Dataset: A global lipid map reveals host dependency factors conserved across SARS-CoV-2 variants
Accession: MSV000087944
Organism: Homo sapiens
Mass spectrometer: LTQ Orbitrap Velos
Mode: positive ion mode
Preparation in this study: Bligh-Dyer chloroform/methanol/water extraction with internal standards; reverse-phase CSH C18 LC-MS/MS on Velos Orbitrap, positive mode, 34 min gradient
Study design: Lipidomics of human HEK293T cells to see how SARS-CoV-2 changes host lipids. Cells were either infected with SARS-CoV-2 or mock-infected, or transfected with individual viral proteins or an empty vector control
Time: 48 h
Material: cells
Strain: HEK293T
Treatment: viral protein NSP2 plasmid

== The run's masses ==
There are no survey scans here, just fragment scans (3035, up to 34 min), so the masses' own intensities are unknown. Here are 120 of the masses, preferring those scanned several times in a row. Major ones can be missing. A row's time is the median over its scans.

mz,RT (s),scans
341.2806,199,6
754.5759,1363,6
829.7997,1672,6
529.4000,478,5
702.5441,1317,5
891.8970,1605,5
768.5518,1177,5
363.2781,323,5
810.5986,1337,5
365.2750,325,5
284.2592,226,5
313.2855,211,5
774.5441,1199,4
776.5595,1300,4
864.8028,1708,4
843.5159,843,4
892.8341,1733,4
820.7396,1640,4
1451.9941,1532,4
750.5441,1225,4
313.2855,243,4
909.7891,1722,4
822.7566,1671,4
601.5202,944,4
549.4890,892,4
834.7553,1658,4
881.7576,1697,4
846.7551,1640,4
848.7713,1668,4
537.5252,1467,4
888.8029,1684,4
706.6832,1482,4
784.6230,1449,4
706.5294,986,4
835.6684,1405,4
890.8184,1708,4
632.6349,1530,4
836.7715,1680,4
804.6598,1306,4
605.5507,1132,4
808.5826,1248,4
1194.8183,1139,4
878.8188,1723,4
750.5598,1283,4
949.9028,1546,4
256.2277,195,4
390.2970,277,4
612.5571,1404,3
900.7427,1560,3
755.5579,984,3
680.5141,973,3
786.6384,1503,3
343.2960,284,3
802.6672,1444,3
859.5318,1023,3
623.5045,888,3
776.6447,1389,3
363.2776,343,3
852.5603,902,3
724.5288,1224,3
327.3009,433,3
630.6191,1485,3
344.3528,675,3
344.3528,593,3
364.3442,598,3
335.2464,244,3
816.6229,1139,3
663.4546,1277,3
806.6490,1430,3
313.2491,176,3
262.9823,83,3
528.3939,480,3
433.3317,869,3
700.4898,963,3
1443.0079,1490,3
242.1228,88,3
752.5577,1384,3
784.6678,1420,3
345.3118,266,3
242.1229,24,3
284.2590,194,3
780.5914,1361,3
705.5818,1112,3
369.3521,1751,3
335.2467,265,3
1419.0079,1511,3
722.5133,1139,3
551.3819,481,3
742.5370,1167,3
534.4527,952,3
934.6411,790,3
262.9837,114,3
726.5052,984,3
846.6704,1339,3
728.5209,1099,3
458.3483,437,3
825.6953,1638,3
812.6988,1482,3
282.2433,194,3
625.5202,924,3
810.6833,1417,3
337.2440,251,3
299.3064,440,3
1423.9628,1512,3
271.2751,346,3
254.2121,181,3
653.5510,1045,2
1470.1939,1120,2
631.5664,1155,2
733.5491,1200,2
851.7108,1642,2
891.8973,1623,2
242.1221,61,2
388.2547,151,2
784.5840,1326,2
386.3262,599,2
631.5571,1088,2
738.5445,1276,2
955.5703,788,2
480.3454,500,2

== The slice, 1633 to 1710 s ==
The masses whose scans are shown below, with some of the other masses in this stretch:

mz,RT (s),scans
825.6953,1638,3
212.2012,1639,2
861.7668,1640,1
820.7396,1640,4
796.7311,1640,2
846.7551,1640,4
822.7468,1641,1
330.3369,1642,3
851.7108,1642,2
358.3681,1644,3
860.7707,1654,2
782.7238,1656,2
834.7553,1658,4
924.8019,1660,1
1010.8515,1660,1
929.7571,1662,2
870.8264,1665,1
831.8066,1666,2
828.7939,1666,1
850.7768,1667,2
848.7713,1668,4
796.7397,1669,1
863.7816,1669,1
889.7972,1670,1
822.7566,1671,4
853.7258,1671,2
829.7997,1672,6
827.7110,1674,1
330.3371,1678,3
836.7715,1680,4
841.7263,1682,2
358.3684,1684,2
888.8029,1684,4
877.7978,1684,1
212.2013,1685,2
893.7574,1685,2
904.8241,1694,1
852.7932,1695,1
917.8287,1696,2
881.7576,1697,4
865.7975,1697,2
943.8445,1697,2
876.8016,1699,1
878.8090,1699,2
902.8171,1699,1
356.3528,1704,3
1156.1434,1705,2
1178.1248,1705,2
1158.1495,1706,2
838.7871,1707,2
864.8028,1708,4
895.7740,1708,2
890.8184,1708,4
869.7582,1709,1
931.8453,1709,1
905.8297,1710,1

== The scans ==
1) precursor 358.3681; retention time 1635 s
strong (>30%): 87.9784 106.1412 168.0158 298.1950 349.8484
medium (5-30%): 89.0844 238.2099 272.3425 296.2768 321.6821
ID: Tentative composition C22H48NO2+.

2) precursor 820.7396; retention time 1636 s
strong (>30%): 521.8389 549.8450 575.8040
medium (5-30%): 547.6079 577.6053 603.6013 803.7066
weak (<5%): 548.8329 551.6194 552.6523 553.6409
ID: Ion formula C51H98NO6+; adduct and structure open. This scan alone may not settle the call. Some main peaks are unassigned, so the spectrum may be mixed.

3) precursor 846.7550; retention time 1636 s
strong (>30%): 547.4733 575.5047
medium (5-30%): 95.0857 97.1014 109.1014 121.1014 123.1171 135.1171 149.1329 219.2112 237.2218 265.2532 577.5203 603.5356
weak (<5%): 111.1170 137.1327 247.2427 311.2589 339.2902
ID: triacylglycerol; TG 50:3; C53H96O6; [M+NH4]+.

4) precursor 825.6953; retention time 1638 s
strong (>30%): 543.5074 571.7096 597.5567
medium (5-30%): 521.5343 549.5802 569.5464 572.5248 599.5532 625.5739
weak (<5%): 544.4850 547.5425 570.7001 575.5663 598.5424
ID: Ion formula C51H94NaO6+; adduct and structure open. This scan alone may not settle the call.

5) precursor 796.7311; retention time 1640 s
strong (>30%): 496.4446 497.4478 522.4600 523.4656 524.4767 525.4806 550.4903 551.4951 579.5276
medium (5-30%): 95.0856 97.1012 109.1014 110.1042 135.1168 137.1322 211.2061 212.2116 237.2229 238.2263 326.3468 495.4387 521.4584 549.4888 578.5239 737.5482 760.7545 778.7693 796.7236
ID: Tentative composition C49H96NO6+. The selected precursor is its M+2 isotope peak.

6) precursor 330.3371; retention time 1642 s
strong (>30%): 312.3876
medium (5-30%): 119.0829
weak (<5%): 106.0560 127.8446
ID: Tentative composition C20H44NO2+. Some main peaks are unassigned, so the spectrum may be mixed.

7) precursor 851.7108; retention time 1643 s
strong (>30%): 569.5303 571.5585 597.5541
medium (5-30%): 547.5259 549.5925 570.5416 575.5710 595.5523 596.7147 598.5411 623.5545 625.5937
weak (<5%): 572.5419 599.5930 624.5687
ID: Elutes with scan 3, and together they fit one molecule, C53H96O6, as [M+NH4]+ there and [M+Na]+ here. The ion is then C53H96NaO6+.

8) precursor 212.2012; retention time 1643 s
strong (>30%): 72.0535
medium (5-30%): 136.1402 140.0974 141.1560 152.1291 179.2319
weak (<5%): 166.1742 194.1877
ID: Tentative composition C13H26NO+. This scan alone may not settle the call. Some main peaks are unassigned, so the spectrum may be mixed.

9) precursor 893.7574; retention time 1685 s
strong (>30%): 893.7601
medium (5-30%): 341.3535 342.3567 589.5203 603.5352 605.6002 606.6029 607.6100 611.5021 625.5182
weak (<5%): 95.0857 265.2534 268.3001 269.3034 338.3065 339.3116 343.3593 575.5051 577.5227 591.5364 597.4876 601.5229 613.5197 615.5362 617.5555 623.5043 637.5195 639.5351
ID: Tentative composition C56H102NaO6+.

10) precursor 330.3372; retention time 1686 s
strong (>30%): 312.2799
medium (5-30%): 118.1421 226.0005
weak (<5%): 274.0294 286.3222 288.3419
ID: Tentative composition C20H44NO2+. Some main peaks are unassigned, so the spectrum may be mixed.

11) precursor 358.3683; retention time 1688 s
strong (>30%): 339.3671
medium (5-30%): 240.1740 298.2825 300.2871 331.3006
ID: Ion formula C22H48NO2+; adduct and structure open.

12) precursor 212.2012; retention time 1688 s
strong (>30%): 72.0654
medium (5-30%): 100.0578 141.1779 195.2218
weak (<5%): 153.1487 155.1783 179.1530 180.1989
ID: Tentative composition C13H26NO+. Some main peaks are unassigned, so the spectrum may be mixed.

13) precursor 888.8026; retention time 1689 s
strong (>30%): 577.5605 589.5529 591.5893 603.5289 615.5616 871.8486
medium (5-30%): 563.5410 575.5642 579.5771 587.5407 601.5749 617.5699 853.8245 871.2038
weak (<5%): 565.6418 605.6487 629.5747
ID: Ion formula C56H106NO6+; adduct and structure open.

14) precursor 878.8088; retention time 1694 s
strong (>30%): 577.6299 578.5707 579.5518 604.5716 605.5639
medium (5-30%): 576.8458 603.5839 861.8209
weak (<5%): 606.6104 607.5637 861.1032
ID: Tentative composition C55H106NO6+. The selected precursor is its M+2 isotope peak.

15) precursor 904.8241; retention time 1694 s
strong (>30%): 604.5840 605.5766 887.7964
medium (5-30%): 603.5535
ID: Neutral losses: NH3 to 887.7964. Tentative composition C57H108NO6+. The selected precursor is its M+2 isotope peak.

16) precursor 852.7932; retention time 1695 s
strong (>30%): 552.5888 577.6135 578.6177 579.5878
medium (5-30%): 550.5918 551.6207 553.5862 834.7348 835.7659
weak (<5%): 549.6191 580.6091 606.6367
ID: Tentative composition C53H104NO6+. The selected precursor is its M+2 isotope peak.

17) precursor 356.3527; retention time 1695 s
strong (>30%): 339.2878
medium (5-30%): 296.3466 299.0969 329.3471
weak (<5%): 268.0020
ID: Ion formula C22H46NO2+; adduct and structure open. Some main peaks are unassigned, so the spectrum may be mixed.

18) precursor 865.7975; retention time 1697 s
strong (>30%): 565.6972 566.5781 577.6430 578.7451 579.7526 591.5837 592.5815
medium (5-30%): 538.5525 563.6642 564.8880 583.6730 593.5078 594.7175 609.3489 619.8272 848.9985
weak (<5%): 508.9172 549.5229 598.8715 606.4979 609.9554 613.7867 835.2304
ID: Tentative composition C53H105N2O6+. This scan alone may not settle the call.

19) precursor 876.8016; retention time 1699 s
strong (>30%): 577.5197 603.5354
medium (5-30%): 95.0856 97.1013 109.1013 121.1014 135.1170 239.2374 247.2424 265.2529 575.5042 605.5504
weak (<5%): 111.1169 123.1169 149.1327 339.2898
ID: Lipid: TG 52:2 (C55H102O6, [M+NH4]+).

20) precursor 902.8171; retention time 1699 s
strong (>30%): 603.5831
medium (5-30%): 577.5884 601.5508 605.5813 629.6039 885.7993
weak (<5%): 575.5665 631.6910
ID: Ion formula C57H108NO6+; adduct and structure open. This scan alone may not settle the call.

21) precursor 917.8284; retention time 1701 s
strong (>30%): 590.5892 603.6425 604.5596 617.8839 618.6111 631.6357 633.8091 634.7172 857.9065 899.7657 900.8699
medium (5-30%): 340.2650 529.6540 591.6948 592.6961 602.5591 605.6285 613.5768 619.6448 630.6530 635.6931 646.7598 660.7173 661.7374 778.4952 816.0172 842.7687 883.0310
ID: Tentative composition C57H109N2O6+. This ion alone may not settle the call.

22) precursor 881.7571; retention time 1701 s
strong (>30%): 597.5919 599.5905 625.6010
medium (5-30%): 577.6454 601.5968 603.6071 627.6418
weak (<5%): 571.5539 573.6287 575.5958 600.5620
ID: Elutes with scan 19, and the two masses fit one molecule, C55H102O6, as [M+NH4]+ there and [M+Na]+ here. The ion is then C55H102NaO6+.

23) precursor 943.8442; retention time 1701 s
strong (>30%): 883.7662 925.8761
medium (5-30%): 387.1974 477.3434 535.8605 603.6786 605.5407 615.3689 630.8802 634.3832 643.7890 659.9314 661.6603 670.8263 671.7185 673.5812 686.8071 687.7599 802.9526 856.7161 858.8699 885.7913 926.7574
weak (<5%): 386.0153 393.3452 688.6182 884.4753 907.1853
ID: Tentative composition C59H111N2O6+. This ion alone may not settle the call.

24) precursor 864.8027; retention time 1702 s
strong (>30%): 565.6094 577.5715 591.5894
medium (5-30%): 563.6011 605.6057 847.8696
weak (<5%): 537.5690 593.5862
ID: Tentative composition C54H106NO6+. This scan alone may not settle the call.

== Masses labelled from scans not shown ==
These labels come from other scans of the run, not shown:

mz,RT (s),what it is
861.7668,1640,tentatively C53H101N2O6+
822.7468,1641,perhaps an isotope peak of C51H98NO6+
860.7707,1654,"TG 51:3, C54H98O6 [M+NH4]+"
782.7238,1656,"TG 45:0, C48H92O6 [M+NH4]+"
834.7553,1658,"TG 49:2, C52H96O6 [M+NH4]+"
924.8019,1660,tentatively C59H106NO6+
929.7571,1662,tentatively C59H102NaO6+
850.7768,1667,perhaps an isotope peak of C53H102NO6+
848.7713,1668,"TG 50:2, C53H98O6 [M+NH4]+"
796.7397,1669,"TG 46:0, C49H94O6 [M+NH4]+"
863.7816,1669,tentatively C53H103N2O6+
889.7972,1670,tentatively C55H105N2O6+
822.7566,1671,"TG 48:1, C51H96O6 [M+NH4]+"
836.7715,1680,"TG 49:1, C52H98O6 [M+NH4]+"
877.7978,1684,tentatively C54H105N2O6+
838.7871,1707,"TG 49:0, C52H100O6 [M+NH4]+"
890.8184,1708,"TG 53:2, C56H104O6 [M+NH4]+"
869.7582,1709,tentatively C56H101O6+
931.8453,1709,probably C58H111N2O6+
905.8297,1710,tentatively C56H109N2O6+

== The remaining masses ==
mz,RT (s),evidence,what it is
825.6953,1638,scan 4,probably C51H94NaO6+
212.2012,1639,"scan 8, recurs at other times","tentatively C13H26NO+ (the spectrum may be mixed) (perhaps background, or a peak's tail)"
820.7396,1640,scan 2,probably C51H98NO6+ (the spectrum may be mixed)
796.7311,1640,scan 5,perhaps an isotope peak of C49H96NO6+
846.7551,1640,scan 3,"TG 50:3, C53H96O6 [M+NH4]+"
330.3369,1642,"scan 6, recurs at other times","tentatively C20H44NO2+ (the spectrum may be mixed) (perhaps background, or a peak's tail)"
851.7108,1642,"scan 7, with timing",probably [M+Na]+ of the molecule that gives 846.7551 (TG 50:3)
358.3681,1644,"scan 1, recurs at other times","tentatively C22H48NO2+ (perhaps background, or a peak's tail)"
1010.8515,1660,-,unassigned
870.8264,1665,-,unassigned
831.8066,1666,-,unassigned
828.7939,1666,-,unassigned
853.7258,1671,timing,probably [M+Na]+ of the molecule that gives 848.7713 (TG 50:2)
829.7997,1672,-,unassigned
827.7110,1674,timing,probably [M+Na]+ of the molecule that gives 822.7566 (TG 48:1)
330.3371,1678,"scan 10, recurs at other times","tentatively C20H44NO2+ (the spectrum may be mixed) (perhaps background, or a peak's tail)"
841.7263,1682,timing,probably [M+Na]+ of the molecule that gives 836.7715 (TG 49:1)
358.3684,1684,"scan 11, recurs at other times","probably C22H48NO2+ (perhaps background, or a peak's tail)"
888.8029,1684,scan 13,probably C56H106NO6+
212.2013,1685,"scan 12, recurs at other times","tentatively C13H26NO+ (the spectrum may be mixed) (perhaps background, or a peak's tail)"
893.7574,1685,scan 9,tentatively C56H102NaO6+
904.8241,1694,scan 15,perhaps an isotope peak of C57H108NO6+
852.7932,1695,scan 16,perhaps an isotope peak of C53H104NO6+
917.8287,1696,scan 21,tentatively C57H109N2O6+
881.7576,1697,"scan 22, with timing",probably [M+Na]+ of the molecule that gives 876.8016 (TG 52:2)
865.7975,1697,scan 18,tentatively C53H105N2O6+
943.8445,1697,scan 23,tentatively C59H111N2O6+
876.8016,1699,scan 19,"TG 52:2, C55H102O6 [M+NH4]+"
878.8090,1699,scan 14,perhaps an isotope peak of C55H106NO6+
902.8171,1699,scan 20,probably C57H108NO6+
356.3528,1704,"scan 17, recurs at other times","probably C22H46NO2+ (the spectrum may be mixed) (perhaps background, or a peak's tail)"
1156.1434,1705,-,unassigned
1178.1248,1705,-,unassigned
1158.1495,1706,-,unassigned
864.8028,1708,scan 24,tentatively C54H106NO6+
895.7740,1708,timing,probably [M+Na]+ of the molecule that gives 890.8184 (TG 53:2)

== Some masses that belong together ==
- At 1640 s, 2 masses probably come from one molecule, TG 50:3 (C53H96O6): 846.7551 [M+NH4]+ and 851.7108 [M+Na]+.
- At 1668 s, 2 masses probably come from one molecule, TG 50:2 (C53H98O6): 848.7713 [M+NH4]+ and 853.7258 [M+Na]+.
- At 1671 s, 2 masses probably come from one molecule, TG 48:1 (C51H96O6): 822.7566 [M+NH4]+ and 827.7110 [M+Na]+.
- At 1680 s, 2 masses probably come from one molecule, TG 49:1 (C52H98O6): 836.7715 [M+NH4]+ and 841.7263 [M+Na]+.
- At 1699 s, 2 masses probably come from one molecule, TG 52:2 (C55H102O6): 876.8016 [M+NH4]+ and 881.7576 [M+Na]+.
- At 1708 s, 2 masses probably come from one molecule, TG 53:2 (C56H104O6): 890.8184 [M+NH4]+ and 895.7740 [M+Na]+.